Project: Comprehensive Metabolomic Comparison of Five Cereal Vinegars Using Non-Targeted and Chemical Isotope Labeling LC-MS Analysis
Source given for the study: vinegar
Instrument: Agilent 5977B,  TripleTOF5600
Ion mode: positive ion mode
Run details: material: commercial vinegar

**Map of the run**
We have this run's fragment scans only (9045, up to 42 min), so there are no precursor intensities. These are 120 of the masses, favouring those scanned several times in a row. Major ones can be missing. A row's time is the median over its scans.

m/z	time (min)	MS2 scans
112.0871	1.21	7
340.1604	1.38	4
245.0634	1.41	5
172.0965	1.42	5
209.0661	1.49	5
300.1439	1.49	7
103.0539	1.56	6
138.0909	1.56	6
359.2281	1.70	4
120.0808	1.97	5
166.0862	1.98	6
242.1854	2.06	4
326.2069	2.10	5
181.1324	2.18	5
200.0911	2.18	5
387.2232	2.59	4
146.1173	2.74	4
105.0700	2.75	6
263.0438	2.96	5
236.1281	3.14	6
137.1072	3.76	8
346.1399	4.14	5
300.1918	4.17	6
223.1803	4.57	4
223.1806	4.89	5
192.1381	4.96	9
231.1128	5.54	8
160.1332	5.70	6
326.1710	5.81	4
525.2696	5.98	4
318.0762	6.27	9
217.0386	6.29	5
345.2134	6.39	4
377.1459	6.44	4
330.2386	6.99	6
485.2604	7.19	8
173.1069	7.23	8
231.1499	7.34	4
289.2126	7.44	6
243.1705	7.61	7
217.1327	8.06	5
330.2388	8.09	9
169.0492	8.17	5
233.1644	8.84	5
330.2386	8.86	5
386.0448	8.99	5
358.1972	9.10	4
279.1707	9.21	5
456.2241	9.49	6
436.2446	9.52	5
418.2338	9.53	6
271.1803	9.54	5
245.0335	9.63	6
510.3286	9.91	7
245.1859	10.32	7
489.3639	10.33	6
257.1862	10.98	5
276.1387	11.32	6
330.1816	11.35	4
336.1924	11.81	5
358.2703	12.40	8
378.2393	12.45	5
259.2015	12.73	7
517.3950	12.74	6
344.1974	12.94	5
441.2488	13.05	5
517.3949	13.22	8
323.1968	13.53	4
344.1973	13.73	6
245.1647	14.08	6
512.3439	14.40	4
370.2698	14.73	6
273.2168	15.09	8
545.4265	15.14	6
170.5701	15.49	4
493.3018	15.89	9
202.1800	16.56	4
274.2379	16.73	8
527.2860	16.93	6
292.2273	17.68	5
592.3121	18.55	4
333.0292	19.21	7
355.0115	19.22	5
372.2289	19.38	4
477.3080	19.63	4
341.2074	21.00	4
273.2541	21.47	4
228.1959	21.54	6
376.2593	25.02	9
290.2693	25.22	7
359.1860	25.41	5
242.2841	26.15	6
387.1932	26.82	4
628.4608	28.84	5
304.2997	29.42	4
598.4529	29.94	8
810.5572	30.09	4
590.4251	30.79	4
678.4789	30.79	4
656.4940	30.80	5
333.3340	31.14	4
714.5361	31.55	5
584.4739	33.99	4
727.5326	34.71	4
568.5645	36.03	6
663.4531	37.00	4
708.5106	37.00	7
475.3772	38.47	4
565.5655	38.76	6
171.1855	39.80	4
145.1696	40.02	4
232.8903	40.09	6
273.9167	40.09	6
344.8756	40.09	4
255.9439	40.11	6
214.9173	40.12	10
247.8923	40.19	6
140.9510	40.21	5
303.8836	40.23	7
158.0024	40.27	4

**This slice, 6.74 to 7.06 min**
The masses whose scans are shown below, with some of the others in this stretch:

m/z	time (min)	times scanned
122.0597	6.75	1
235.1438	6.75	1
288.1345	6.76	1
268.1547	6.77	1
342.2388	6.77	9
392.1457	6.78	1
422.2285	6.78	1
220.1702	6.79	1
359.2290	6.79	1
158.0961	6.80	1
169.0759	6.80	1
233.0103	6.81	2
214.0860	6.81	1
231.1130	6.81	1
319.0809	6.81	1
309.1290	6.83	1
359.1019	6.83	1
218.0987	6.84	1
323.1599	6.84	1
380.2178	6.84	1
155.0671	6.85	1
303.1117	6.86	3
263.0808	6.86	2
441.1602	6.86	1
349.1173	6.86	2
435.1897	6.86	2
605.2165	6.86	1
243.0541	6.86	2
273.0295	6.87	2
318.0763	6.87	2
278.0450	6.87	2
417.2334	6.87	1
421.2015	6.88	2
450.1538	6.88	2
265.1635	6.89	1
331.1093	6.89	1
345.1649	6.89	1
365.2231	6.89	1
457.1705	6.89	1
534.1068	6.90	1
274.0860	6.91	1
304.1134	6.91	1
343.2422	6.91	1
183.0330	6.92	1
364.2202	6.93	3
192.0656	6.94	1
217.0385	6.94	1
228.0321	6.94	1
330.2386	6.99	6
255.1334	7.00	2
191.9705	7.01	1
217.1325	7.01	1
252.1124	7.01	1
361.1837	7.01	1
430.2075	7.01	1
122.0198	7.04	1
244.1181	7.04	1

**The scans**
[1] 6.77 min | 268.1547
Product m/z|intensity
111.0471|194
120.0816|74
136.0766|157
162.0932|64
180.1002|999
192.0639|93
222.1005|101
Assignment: Fragments with one fitting formula: 136.0766 C8H10NO+, 120.0816 C8H10N+. Often a marker: 136.0766 (tyrosine immonium); isomers are possible.

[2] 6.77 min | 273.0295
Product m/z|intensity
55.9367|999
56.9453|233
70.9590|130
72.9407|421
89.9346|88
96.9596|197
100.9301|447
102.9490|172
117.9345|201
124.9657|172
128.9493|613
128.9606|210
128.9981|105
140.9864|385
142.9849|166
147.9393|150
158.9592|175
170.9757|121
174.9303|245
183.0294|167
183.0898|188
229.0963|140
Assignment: Likely inorganic or metal-containing ion.

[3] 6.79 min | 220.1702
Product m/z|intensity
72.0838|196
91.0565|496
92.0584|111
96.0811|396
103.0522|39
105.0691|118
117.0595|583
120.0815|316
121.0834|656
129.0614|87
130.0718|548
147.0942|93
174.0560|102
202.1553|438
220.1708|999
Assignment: Fragments with one fitting formula: 120.0815 C8H10N+, 96.0811 C6H10N+. Often a marker: 120.0815 (phenylalanine immonium); isomers are possible.

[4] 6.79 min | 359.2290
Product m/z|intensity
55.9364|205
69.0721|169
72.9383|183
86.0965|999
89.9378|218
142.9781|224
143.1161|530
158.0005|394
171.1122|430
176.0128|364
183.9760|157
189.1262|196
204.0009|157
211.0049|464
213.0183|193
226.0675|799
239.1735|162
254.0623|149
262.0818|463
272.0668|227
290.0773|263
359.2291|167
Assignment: Tentative composition C16H31N4O5+. A better scan would help confirm this. Some main peaks are unassigned, so the spectrum may be mixed.

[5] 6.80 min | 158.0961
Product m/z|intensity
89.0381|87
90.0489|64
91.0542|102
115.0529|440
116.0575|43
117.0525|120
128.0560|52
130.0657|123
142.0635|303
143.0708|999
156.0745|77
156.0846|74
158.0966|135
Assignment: Tentative composition C11H12N+. May be an in-source fragment. Some main peaks are unassigned, so the spectrum may be mixed.

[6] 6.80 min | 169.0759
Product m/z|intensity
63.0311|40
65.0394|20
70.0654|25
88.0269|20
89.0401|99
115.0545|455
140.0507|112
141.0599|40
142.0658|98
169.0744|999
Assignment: Precursor loses HCN to 142.0658. Tentative formulas, best first: C11H9N2+ 0.93. Top candidate: [M+H]+ of C11H8N2. Assuming C11H9N2+: assigned ions: 142.0658 C10H8N+, 140.0507 C10H6N+, 115.0545 C9H7+, 65.0394 C5H5+.

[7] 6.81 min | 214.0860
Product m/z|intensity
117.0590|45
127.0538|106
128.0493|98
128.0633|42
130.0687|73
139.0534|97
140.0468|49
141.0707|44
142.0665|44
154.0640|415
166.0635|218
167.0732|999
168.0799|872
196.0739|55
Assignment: Likely formula C13H11NO2 ([M+H]+, ion C13H12NO2+).
Assigned peaks:
- m/z 127.0538 C10H7+ loss of C3H5NO2
- m/z 128.0493 C9H6N+ loss of C4H6O2
- m/z 139.0534 C11H7+ loss of C2H5NO2
- m/z 141.0707 C11H9+ loss of C2H3NO2
- m/z 142.0665 C10H8N+ loss of C3H4O2
- m/z 167.0732 C12H9N+•
- m/z 168.0799 C12H10N+ loss of CH2O2

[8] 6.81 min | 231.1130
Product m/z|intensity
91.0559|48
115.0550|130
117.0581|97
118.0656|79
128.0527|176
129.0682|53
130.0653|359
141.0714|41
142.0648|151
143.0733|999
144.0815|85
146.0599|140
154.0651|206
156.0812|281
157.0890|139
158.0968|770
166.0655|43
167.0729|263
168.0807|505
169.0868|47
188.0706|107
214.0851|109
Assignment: Level 2: Tetrahydroharman-3-carboxylic acid | C13H14N2O2 | [M+H]+ | CC1NC(C(=O)O)Cc2c1[nH]c1ccccc21 Isomers are not excluded. Class: Alkaloids and derivatives > Harmala alkaloids.
Assigned peaks:
- m/z 115.0550 C9H7+
- m/z 118.0656 C8H8N+
- m/z 130.0653 C9H8N+ indolylmethyl (quinolinium)
- m/z 142.0648 C10H8N+ loss of C3H7NO2
- m/z 143.0733 C10H9N+•
- m/z 144.0815 C10H10N+ loss of C3H5NO2
- m/z 146.0599 C9H8NO+ loss of C4H7NO
- m/z 154.0651 C11H8N+ loss of C2H7NO2
- m/z 156.0812 C11H10N+ loss of C2H5NO2
- m/z 157.0890 C11H11N+•
- m/z 158.0968 C11H12N+ loss of C2H3NO2
- m/z 167.0729 C12H9N+•
- m/z 168.0807 C12H10N+ loss of CH5NO2

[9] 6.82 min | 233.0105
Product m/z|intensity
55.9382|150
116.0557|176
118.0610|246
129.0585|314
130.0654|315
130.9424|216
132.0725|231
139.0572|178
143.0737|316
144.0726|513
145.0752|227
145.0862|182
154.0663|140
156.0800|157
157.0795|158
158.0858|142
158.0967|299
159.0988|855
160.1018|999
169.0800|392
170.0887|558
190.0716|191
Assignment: Unknown.

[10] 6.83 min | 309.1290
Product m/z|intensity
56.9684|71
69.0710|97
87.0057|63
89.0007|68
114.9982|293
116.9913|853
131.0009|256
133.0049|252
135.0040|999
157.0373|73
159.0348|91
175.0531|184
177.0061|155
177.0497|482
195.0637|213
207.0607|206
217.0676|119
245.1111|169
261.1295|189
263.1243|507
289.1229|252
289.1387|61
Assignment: Precursor loses HF to 289.1229, CH2O2 to 263.1243. Fragments with one fitting formula: 69.0710 C5H9+.

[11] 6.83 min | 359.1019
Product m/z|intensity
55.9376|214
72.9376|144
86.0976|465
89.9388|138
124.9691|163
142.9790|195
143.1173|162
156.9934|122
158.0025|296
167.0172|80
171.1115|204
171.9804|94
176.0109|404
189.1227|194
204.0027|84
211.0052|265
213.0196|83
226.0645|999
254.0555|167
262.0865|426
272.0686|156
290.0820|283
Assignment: Likely iron adduct ion: FeC14H25NO6+.

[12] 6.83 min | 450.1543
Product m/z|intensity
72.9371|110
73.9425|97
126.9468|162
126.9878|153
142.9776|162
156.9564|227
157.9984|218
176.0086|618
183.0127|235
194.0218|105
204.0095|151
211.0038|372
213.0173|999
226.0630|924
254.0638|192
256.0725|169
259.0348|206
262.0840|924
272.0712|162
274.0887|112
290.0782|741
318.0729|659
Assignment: Tentative formulas, best first: C20H29NNaO7S+ 0.10.

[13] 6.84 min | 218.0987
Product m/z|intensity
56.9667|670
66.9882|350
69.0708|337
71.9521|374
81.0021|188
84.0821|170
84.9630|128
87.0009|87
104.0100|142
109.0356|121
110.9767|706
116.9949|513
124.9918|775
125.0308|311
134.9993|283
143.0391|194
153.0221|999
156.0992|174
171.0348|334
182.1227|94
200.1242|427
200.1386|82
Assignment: Fragments with one fitting formula: 84.0821 C5H10N+, 69.0708 C5H9+. Often a marker: 84.0821 (lysine or pipecolate immonium); isomers are possible.

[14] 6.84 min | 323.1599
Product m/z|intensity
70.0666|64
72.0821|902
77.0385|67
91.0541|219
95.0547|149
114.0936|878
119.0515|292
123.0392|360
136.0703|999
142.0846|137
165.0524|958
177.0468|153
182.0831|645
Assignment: Fragments with one fitting formula: 91.0541 C7H7+, 77.0385 C6H5+. Often a marker: 91.0541 (benzyl or tropylium); isomers are possible.

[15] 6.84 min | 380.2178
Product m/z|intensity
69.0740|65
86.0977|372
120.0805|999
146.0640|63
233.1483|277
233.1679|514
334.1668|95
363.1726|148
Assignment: Likely formula C19H29N3O5 ([M+H]+, ion C19H30N3O5+).
Assigned peaks:
- m/z 86.0977 C5H12N+
- m/z 120.0805 C8H10N+
- m/z 233.1483 C10H21N2O4+
- m/z 334.1668 C18H24NO5+ loss of CH6N2
Structure candidates for C19H29N3O5 [M+H]+, most likely first:
- Leu-Phe-Thr, CC(C)CC(N)C(=O)NC(Cc1ccccc1)C(=O)NC(C(=O)O)C(C)O: 0.23
- something else: 0.77

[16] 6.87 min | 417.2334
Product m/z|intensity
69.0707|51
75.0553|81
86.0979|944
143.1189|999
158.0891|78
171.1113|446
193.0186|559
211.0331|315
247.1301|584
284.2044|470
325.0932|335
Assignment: Tentative composition C18H33N4O7+. This spectrum alone may not be enough to confirm it.

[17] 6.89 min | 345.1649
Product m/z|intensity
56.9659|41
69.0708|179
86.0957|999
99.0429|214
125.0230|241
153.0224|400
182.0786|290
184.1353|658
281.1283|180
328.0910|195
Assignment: Fragments with one fitting formula: 86.0957 C5H12N+, 69.0708 C5H9+. Often a marker: 86.0957 (leucine or isoleucine immonium); isomers are possible.

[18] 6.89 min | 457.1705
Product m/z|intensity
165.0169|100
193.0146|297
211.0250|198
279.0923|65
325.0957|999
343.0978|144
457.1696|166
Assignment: Tentative formulas, best first: C22H25N4O7+ 0.14.

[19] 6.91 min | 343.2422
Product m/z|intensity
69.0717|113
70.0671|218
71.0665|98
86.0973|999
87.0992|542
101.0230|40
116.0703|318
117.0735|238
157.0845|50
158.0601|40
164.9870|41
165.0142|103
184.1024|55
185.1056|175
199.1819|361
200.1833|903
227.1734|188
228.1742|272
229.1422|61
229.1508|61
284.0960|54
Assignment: Fragments with one fitting formula: 116.0703 C5H10NO2+, 86.0973 C5H12N+. Often a marker: 86.0973 (leucine or isoleucine immonium); isomers are possible.

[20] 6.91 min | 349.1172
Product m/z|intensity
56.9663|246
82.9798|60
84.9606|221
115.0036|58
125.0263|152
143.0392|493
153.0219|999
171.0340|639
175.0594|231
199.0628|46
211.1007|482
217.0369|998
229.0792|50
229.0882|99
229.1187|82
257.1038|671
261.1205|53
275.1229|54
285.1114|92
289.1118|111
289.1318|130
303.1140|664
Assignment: Precursor loses CH2O2 to 303.1140. Fragments with one fitting formula: 115.0036 C4H3O4+. Tentative formulas, best first: C12H21N4O6S+ 0.14.

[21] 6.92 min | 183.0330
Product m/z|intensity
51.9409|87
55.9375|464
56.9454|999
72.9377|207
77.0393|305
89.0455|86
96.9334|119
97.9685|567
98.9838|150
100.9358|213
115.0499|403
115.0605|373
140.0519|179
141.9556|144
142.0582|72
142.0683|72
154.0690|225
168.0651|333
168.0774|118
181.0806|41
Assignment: Fragments with one fitting formula: 77.0393 C6H5+.

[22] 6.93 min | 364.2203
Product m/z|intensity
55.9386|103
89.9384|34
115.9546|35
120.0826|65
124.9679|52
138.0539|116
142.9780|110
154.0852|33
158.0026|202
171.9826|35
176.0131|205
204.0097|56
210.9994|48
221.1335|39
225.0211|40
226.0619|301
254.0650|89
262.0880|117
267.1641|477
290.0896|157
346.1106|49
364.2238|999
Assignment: The ion is C17H31N3NaO4+. Another ion of the same compound would help confirm this. Some main peaks are unassigned, so the spectrum may be mixed.

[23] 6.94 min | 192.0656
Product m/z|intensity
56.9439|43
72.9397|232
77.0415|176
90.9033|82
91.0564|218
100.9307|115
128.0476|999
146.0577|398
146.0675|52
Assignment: Tentative composition C10H10NO3+. This spectrum alone may not be enough to confirm it.

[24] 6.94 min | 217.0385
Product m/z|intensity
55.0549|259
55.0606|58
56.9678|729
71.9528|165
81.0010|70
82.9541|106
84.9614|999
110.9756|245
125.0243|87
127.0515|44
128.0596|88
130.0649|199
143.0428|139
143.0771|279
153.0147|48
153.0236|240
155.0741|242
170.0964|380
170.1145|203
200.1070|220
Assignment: Precursor loses CH2O2 + H2O to 153.0236. Fragments with one fitting formula: 125.0243 C6H5O3+, 55.0549 C4H7+.

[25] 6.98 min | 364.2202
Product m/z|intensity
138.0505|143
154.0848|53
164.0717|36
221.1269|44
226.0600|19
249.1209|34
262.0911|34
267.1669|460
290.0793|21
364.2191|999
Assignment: [M+Na]+ of C17H31N3O4; a weak lead is Ile-Ile-Pro, CCC(C)C(N)C(=O)NC(C(=O)N1CCCC1C(=O)O)C(C)CC or something close to it. Class: Carboxylic acids and derivatives. Another ion of the same compound would help confirm this.
Assigned peaks:
- m/z 154.0848 C6H13NNaO2+
- m/z 164.0717 C9H10NO2+
- m/z 221.1269 C10H18N2NaO2+
- m/z 249.1209 C11H18N2NaO3+
- m/z 267.1669 C12H24N2NaO3+ loss of C5H7NO
- m/z 364.2191 C17H31N3NaO4+ (precursor)

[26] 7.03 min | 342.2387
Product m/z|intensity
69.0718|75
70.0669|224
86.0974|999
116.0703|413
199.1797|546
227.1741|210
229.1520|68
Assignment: [M+H]+ of C17H31N3O4; a weak lead is Ile-Ile-Pro, CCC(C)C(N)C(=O)NC(C(=O)N1CCCC1C(=O)O)C(C)CC or something close to it. Class: Carboxylic acids and derivatives.
Assigned peaks:
- m/z 86.0974 C5H12N+
- m/z 116.0703 C5H10NO2+
- m/z 199.1797 C11H23N2O+
Structure candidates for C17H31N3O4 [M+H]+, most likely first:
- Ile-Ile-Pro, CCC(C)C(N)C(=O)NC(C(=O)N1CCCC1C(=O)O)C(C)CC: 0.13
- Ile-Leu-Pro, CCC(C)C(N)C(=O)NC(CC(C)C)C(=O)N1CCCC1C(=O)O: 0.08
- Leu-Ile-Pro, CCC(C)C(NC(=O)C(N)CC(C)C)C(=O)N1CCCC1C(=O)O: 0.05
- Leu-Leu-Pro, CC(C)CC(N)C(=O)NC(CC(C)C)C(=O)N1CCCC1C(=O)O: 0.05
- something else: 0.69

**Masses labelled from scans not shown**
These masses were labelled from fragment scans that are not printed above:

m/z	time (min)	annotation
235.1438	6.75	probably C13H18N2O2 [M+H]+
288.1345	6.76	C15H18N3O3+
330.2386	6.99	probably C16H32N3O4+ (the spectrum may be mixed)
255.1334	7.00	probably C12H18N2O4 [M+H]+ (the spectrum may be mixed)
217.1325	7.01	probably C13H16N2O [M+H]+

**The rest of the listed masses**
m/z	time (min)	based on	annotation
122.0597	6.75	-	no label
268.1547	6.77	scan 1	no label
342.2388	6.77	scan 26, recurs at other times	tentatively Ile-Ile-Pro or an isomer, C17H31N3O4 [M+H]+ (perhaps background, or a peak's tail)
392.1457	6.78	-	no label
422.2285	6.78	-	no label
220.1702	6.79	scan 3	no label
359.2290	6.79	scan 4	tentatively C16H31N4O5+ (the spectrum may be mixed)
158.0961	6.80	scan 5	tentatively C11H12N+ (the spectrum may be mixed)
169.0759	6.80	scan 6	no label
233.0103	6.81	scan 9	no label
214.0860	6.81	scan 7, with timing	probably [M+H-NH3]+ of the molecule that gives 231.1130 (putatively Tetrahydroharman-3-carboxylic acid)
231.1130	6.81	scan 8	putatively Tetrahydroharman-3-carboxylic acid, C13H14N2O2 [M+H]+
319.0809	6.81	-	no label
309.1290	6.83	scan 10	no label
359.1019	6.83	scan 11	probably an iron adduct ion
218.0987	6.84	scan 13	no label
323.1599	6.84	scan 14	no label
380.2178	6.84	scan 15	probably C19H29N3O5 [M+H]+
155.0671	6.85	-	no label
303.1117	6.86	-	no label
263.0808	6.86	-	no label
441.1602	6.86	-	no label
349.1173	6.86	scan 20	no label
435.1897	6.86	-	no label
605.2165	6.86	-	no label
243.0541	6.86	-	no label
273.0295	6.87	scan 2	probably an inorganic or metal-containing ion
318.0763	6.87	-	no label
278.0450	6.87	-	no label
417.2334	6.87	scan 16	tentatively C18H33N4O7+
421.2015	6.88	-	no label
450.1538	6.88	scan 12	no label
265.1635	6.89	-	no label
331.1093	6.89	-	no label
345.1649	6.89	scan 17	no label
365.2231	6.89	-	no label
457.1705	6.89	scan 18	no label
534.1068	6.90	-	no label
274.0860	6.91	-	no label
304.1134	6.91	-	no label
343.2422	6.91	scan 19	no label
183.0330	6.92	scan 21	no label
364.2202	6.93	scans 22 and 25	tentatively Ile-Ile-Pro or an isomer, C17H31N3O4 [M+Na]+
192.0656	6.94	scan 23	tentatively C10H10NO3+
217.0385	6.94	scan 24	no label
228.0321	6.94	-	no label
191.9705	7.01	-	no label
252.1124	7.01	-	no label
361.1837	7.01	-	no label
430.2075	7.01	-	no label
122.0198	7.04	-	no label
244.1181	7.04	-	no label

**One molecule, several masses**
- At 6.81 min, 2 masses probably come from one molecule, putatively Tetrahydroharman-3-carboxylic acid (C13H14N2O2): 231.1130 [M+H]+ and 214.0860 [M+H-NH3]+.